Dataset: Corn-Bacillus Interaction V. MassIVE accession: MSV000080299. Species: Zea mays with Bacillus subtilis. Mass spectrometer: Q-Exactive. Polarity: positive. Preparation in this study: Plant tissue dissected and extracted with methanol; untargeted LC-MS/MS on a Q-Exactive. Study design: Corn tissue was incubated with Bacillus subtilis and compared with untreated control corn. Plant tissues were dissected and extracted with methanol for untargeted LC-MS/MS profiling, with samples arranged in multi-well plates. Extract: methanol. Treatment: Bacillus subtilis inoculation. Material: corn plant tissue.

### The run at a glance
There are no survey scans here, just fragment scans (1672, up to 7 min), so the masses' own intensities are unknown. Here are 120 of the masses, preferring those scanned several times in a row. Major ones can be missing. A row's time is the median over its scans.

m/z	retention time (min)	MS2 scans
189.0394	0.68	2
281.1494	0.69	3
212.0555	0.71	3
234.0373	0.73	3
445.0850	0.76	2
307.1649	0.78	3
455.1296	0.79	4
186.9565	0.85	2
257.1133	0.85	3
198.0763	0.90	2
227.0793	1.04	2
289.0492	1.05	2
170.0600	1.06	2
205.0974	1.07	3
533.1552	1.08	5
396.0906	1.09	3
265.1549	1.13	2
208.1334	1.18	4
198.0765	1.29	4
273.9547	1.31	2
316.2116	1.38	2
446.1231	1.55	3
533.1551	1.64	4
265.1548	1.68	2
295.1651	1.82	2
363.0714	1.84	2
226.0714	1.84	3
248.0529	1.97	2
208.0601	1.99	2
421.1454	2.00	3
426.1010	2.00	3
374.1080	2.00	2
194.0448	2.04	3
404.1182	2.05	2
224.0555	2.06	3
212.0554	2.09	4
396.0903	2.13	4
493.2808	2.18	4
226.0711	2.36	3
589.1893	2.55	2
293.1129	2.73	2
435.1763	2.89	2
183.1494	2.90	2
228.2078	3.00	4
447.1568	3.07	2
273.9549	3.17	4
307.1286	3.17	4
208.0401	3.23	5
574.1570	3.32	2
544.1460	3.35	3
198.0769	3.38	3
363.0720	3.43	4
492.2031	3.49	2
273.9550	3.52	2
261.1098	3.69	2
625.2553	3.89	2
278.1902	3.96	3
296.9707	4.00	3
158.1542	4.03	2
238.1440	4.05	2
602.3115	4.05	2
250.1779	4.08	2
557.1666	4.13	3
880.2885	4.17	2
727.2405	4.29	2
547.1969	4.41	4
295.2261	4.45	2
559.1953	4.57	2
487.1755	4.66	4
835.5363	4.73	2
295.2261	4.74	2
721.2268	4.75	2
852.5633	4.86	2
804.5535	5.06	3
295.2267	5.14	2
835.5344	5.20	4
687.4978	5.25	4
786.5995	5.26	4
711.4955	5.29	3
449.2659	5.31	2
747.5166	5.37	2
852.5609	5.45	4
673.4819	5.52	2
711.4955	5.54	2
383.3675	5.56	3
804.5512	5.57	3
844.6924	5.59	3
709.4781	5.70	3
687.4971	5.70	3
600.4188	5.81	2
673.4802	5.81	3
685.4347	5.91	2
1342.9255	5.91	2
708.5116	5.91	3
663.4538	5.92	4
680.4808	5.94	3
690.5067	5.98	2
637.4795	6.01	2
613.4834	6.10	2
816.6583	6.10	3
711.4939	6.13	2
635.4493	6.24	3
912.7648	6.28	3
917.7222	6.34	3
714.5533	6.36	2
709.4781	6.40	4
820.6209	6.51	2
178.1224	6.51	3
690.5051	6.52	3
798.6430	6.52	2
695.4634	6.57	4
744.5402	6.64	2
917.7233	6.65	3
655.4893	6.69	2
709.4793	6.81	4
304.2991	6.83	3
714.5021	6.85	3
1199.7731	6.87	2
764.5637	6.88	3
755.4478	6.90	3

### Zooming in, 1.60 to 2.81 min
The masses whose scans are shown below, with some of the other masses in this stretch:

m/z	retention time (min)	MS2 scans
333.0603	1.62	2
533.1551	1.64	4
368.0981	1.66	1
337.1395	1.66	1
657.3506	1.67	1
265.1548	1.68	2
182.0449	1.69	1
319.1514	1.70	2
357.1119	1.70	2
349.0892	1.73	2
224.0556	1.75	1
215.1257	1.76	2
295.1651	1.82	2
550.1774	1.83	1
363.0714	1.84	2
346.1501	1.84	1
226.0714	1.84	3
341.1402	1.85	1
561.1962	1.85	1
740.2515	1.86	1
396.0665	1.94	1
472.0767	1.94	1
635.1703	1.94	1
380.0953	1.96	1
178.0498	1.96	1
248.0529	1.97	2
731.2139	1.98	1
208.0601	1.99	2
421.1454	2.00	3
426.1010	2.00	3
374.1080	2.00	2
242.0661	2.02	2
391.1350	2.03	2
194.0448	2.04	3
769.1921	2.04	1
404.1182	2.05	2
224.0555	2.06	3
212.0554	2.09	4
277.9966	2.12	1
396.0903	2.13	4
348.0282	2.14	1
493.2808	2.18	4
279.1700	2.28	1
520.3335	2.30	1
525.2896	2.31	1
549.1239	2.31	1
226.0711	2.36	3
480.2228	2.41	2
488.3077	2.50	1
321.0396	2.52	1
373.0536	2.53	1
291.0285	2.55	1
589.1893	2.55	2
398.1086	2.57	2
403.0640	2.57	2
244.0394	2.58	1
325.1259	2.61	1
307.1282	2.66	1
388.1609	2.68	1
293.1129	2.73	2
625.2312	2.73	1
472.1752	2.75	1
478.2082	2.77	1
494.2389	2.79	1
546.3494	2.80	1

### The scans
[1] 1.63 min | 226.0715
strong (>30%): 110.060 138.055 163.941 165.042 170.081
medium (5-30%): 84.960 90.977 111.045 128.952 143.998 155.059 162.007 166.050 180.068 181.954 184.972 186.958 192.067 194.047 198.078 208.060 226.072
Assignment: Ion C10H12NO5+, likely [M+H]+ of C10H11NO5; structure open.
Peak assignments: 110.060 = C6H8NO+ | 111.045 = C6H7O2+ | 138.055 = C7H8NO2+ | 165.042 = C8H7NO3+• | 166.050 = C8H8NO3+ | 170.081 = C8H12NO3+ | 208.060 = C10H10NO4+ | 226.072 = precursor

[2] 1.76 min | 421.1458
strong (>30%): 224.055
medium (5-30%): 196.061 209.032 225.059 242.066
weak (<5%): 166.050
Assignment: Ion C16H25N2O11+, likely [M+NH4]+ of C16H21NO11; structure open.
Peak assignments: 166.050 = C8H8NO3+ | 196.061 = C9H10NO4+ | 224.055 = C10H10NO5+ | 242.066 = C10H12NO6+

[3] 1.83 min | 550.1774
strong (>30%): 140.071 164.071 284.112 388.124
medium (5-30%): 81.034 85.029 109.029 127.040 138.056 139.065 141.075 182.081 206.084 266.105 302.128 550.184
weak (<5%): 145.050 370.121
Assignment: Best ion formula, uncertain: C22H32NO15+.
Peak assignments: 81.034 = C5H5O+ | 85.029 = C4H5O2+ | 109.029 = C6H5O2+ | 138.056 = C7H8NO2+ | 140.071 = C7H10NO2+ | 145.050 = C6H9O4+ | 164.071 = C9H10NO2+ | 182.081 = C9H12NO3+ | 284.112 = C13H18NO6+ | 388.124 = C16H22NO10+

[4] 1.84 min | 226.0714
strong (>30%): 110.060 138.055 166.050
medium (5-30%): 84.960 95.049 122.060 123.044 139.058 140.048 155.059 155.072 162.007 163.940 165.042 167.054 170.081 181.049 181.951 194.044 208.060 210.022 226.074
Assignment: Ion C10H12NO5+, likely [M+H]+ of C10H11NO5; structure open.
Peak assignments: 95.049 = C6H7O+ | 110.060 = C6H8NO+ | 122.060 = C7H8NO+ | 123.044 = C7H7O2+ | 138.055 = C7H8NO2+ | 166.050 = C8H8NO3+ | 170.081 = C8H12NO3+ | 181.049 = C9H9O4+ | 194.044 = C9H8NO4+ | 208.060 = C10H10NO4+

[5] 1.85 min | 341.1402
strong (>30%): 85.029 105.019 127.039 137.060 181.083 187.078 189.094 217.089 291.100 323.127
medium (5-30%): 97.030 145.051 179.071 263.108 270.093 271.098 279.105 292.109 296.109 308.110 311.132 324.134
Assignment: Best ion formula, uncertain: C20H21O5+.

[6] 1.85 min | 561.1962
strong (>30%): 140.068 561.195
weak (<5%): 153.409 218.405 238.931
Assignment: Best ion formula, uncertain: C26H34NaO12+. This ion alone may not settle the call.

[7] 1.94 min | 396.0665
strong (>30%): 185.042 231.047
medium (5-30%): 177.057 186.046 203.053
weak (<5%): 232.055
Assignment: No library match. Candidate ion formulas, none certain: C16H15FN3O6S+ 0.30.

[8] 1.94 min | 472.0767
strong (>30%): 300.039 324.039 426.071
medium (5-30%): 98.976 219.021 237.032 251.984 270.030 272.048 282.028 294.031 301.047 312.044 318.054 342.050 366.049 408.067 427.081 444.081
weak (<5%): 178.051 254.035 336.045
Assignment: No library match. Candidate ion formulas, none certain: C21H20ClNNaO8+ 0.11. Mass differences fit CO to 444.081, CH2O2 to 426.071.

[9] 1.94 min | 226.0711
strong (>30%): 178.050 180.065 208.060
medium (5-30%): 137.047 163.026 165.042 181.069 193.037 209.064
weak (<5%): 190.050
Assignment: Ion C10H12NO5+, likely [M+H]+ of C10H11NO5; structure open.
Peak assignments: 178.050 = C9H8NO3+ | 180.065 = C9H10NO3+ | 190.050 = C10H8NO3+ | 193.037 = C9H7NO4+• | 208.060 = C10H10NO4+
Chance of each structure for C10H11NO5 [M+H]+: HM2BOA, COc1ccc2c(c1OC)OC(O)C(=O)N2 19% | 7-amino-3-hydroxy-4,6-dimethoxy-3H-2-benzofuran-1-one, COc1cc(OC)c2c(c1N)C(=O)OC2O 3% | none of these 78%

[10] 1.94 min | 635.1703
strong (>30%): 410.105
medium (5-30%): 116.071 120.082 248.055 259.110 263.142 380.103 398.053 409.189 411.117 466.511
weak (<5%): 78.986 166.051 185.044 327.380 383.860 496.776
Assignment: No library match. Candidate ion formulas, none certain: C21H36N2O18P+ 0.09; C26H32N2NaO15+ 0.09. Small ions: 120.082 C8H10N+, 116.071 C5H10NO2+.

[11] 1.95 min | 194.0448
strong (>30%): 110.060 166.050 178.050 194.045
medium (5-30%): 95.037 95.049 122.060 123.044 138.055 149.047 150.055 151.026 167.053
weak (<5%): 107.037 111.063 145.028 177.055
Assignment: Composition C9H8NO4+; not identified further. Possibly formed in the source.
Peak assignments: 95.049 = C6H7O+ | 110.060 = C6H8NO+ | 122.060 = C7H8NO+ | 123.044 = C7H7O2+ | 138.055 = C7H8NO2+ | 149.047 = C8H7NO2+• | 150.055 = C8H8NO2+ | 151.026 = C7H5NO3+• | 166.050 = C8H8NO3+ | 194.045 = precursor

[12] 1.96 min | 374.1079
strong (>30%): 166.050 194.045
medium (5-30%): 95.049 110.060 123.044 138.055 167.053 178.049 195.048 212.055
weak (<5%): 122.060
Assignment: Tentative: DIMBOA + O-Hex (C15H19NO10, [M+H]+), COc1ccc2c(c1)OC(OC1OC(CO)C(O)C(O)C1O)C(=O)N2O, or a close isomer. Class: Organic oxygen compounds / Organooxygen compounds.
Peak assignments: 95.049 = C6H7O+ | 110.060 = C6H8NO+ | 122.060 = C7H8NO+ | 138.055 = C7H8NO2+ | 166.050 = C8H8NO3+ | 178.049 = C9H8NO3+ | 194.045 = C9H8NO4+ | 212.055 = C9H10NO5+

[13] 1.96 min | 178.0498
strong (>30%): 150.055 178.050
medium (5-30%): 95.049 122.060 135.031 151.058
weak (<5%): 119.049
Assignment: Composition C9H8NO3+; not identified further.
Peak assignments: 95.049 = C6H7O+ | 119.049 = C8H7O+ | 122.060 = C7H8NO+ | 150.055 = C8H8NO2+ | 178.050 = precursor

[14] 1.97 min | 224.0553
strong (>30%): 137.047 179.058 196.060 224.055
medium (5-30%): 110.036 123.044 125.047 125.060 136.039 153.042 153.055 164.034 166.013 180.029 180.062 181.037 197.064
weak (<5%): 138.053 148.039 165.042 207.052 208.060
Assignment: Composition C10H10NO5+; not identified further. Possibly formed in the source.
Peak assignments: 110.036 = C6H6O2+• | 123.044 = C7H7O2+ | 125.060 = C7H9O2+ | 136.039 = C7H6NO2+ | 137.047 = C7H7NO2+• | 148.039 = C8H6NO2+ | 153.042 = C7H7NO3+• | 153.055 = C8H9O3+ | 164.034 = C8H6NO3+ | 166.013 = C7H4NO4+ | 179.058 = C9H9NO3+• | 180.029 = C8H6NO4+ | 181.037 = C8H7NO4+• | 196.060 = C9H10NO4+ | 224.055 = precursor

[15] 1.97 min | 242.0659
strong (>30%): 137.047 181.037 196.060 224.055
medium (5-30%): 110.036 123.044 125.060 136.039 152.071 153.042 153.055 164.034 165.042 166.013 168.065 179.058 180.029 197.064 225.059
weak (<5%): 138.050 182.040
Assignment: Composition C10H12NO6+; not identified further.
Peak assignments: 123.044 = C7H7O2+ | 125.060 = C7H9O2+ | 136.039 = C7H6NO2+ | 137.047 = C7H7NO2+• | 152.071 = C8H10NO2+ | 153.055 = C8H9O3+ | 164.034 = C8H6NO3+ | 166.013 = C7H4NO4+ | 168.065 = C8H10NO3+ | 179.058 = C9H9NO3+• | 180.029 = C8H6NO4+ | 181.037 = C8H7NO4+• | 196.060 = C9H10NO4+ | 224.055 = C10H10NO5+

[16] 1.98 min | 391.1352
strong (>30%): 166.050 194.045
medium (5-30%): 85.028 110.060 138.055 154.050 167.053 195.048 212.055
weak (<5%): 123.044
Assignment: Elutes with scan 12, and together they fit one molecule, C15H19NO10, as [M+H]+ there and [M+NH4]+ here. DIMBOA + O-Hex, COc1ccc2c(c1)OC(OC1OC(CO)C(O)C(O)C1O)C(=O)N2O or a close isomer (C15H19NO10, [M+NH4]+). Likely class: Organooxygen compounds.
Peak assignments: 85.028 = C4H5O2+ | 110.060 = C6H8NO+ | 123.044 = C7H7O2+ | 138.055 = C7H8NO2+ | 154.050 = C7H8NO3+ | 166.050 = C8H8NO3+ | 194.045 = C9H8NO4+ | 212.055 = C9H10NO5+

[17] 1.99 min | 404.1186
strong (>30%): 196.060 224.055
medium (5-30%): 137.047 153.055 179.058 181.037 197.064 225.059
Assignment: This mass peaks at the same time as that of scan 2, and the two masses fit one molecule, C16H21NO11, as [M+NH4]+ there and [M+H]+ here. Tentatively COc1ccc2c(c1OC)OC(OC1OC(CO)C(O)C(O)C1O)C(=O)N2O or a related isomer (C16H21NO11, [M+H]+). Likely class: Organooxygen compounds.
Peak assignments: 137.047 = C7H7NO2+• | 153.055 = C8H9O3+ | 181.037 = C8H7NO4+• | 196.060 = C9H10NO4+ | 224.055 = C10H10NO5+

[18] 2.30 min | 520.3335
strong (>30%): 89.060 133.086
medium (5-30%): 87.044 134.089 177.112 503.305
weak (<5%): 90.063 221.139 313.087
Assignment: Level 2: undecaethylene glycol | C22H46O12 | [M+NH4]+ | OCCOCCOCCOCCOCCOCCOCCOCCOCCOCCOCCO. Compound class: Organooxygen compounds.
Peak assignments: 87.044 = C4H7O2+ | 89.060 = C4H9O2+ | 133.086 = C6H13O3+ | 177.112 = C8H17O4+ | 221.139 = C10H21O5+ | 503.305 = C22H47O12+

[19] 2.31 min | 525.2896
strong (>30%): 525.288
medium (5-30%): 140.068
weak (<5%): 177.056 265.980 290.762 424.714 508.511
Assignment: Appears at about the same time as scan 18, and together they fit one molecule, C22H46O12, as [M+NH4]+ there and [M+Na]+ here. That would make the ion C22H46NaO12+.

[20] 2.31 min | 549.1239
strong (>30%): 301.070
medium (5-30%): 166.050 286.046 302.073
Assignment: Tentatively Luteolin 4'-methyl ether 7-(6''-malonylglucoside), COc1ccc(-c2cc(=O)c3c(O)cc(OC4OC(COC(=O)CC(=O)O)C(O)C(O)C4O)cc3o2)cc1O or a related isomer (C25H24O14, [M+H]+). Likely class: Flavonoids.
Peak assignments: 301.070 = C16H13O6+
Chance of each structure: Luteolin 4'-methyl ether 7-(6''-malonylglucoside), COc1ccc(-c2cc(=O)c3c(O)cc(OC4OC(COC(=O)CC(=O)O)C(O)C(O)C4O)cc3o2)cc1O as [M+H]+ 17% | Chrysoeriol 7-O-(6''-malonyl-glucoside), COc1cc(-c2cc(=O)c3c(O)cc(OC4OC(COC(=O)CC(=O)O)C(O)C(O)C4O)cc3o2)ccc1O as [M+H]+ 6% | Peonidin 3-(6''-malonyl-glucoside), COc1cc(-c2[o+]c3cc(O)cc(O)c3cc2OC2OC(COC(=O)CC(=O)O)C(O)C(O)C2O)ccc1O as [M]+ 5% | none of these 72%

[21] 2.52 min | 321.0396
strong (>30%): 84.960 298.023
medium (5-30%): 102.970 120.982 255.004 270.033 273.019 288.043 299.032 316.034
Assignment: Likely calcium adduct ion: CaC12H13N2O6+.

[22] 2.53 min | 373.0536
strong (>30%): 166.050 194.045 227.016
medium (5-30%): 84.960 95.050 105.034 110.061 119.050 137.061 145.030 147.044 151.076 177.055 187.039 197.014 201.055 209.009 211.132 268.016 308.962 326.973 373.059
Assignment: Best ion formula, uncertain: C16H14NaO9+. This ion alone may not settle the call. Much of the strong signal is not assigned to this ion.

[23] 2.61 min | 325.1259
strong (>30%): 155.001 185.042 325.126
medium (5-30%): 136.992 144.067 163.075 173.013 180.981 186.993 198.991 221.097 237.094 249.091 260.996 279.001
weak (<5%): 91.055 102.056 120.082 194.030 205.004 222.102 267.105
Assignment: Likely calcium adduct ion: CaC14H25N2O2S+.

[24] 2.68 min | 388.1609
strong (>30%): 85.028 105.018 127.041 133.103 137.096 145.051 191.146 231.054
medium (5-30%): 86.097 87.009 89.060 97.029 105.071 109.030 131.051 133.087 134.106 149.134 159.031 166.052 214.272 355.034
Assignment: Composition C17H26NO9+; not identified further. A better scan would help confirm this.

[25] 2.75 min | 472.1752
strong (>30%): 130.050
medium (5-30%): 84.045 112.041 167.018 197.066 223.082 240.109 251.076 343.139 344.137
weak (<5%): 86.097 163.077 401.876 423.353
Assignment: Best ion formula, uncertain: C20H30N3O8S+.
Peak assignments: 84.045 = C4H6NO+ | 86.097 = C5H12N+ | 130.050 = C5H8NO3+ | 167.018 = C4H7O7+ | 197.066 = C6H13O7+ | 223.082 = C8H15O7+ | 240.109 = C8H18NO7+ | 251.076 = C9H15O8+ | 343.139 = C16H23O8+ | 344.137 = C12H26NO8S+

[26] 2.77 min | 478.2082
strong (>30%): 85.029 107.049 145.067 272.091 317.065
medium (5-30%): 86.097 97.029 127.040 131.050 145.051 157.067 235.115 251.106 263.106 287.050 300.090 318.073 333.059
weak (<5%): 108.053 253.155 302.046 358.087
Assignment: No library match. Formula: undetermined. Small ions: 107.049 C7H7O+, 97.029 C5H5O2+, 86.097 C5H12N+, 85.029 C4H5O2+.

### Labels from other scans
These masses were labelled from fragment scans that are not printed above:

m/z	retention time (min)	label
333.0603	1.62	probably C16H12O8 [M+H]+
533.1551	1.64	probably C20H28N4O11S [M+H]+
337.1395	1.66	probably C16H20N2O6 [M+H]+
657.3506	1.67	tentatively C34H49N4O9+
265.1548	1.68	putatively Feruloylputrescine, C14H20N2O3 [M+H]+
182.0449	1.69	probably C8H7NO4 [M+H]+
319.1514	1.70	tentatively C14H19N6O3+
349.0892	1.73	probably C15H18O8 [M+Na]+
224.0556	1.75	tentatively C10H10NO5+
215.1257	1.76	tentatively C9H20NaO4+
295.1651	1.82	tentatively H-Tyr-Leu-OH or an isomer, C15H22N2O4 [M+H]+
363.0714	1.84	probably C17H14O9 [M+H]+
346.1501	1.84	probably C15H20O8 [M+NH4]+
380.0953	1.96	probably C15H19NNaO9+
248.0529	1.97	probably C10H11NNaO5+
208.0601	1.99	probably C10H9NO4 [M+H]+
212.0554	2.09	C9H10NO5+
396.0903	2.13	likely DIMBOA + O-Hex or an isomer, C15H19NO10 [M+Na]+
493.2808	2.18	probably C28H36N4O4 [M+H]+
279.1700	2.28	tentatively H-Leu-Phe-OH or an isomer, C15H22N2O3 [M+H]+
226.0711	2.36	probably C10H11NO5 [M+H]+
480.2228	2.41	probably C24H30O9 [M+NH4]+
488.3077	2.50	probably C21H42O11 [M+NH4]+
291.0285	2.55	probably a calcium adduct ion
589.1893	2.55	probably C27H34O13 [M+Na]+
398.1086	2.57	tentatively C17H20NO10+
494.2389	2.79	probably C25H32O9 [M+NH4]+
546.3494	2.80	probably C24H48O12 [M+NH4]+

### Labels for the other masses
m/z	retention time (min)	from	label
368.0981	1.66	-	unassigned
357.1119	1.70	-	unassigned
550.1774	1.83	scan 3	tentatively C22H32NO15+
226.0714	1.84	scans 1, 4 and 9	probably C10H11NO5 [M+H]+
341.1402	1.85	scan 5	tentatively C20H21O5+
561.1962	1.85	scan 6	tentatively C26H34NaO12+
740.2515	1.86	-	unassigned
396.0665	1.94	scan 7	unassigned
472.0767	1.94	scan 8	unassigned
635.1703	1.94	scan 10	unassigned
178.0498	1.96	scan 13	C9H8NO3+
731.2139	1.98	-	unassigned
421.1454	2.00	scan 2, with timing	probably [M+NH4]+ of the molecule that gives 404.1182 (C16H21NO11)
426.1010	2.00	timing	probably [M+Na]+ of the molecule that gives 404.1182 (C16H21NO11)
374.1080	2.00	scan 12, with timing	probably [M+H]+ of the molecule that gives 391.1350 (DIMBOA + O-Hex or an isomer)
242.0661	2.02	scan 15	C10H12NO6+
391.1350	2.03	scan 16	DIMBOA + O-Hex or an isomer, C15H19NO10 [M+NH4]+
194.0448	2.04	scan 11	C9H8NO4+
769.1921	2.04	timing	probably [2M+Na]+ of the molecule that gives 391.1350 (DIMBOA + O-Hex or an isomer)
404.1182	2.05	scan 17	tentatively COc1ccc2c(c1OC)OC(OC1OC(CO)C(O)C(O)C1O)C(=O)N2O or an isomer, C16H21NO11 [M+H]+
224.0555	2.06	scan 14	C10H10NO5+
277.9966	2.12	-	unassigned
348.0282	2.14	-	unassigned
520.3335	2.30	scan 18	putatively undecaethylene glycol, C22H46O12 [M+NH4]+, usually a lab contaminant
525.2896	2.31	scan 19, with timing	probably [M+Na]+ of the molecule that gives 520.3335 (putatively undecaethylene glycol), usually a lab contaminant
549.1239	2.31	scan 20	tentatively Luteolin 4'-methyl ether 7-(6''-malonylglucoside) or an isomer, C25H24O14 [M+H]+
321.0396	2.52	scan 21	probably a calcium adduct ion
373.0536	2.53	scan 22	tentatively C16H14NaO9+ (the spectrum may be mixed)
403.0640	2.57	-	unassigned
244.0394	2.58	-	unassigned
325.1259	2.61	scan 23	probably a calcium adduct ion
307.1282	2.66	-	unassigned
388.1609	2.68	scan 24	probably C17H26NO9+
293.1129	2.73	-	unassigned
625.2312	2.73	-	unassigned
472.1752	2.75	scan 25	tentatively C20H30N3O8S+
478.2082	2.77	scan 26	unassigned

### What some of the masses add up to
- At 2.03 min, 3 masses probably come from one molecule, DIMBOA + O-Hex or an isomer (C15H19NO10): 391.1350 [M+NH4]+, 374.1080 [M+H]+ and 769.1921 [2M+Na]+.
- At 2.05 min, 3 masses probably come from one molecule, tentatively COc1ccc2c(c1OC)OC(OC1OC(CO)C(O)C(O)C1O)C(=O)N2O or an isomer (C16H21NO11): 404.1182 [M+H]+, 426.1010 [M+Na]+ and 421.1454 [M+NH4]+.
- At 2.30 min, 2 masses probably come from one molecule, putatively undecaethylene glycol (C22H46O12), usually a lab contaminant: 520.3335 [M+NH4]+ and 525.2896 [M+Na]+.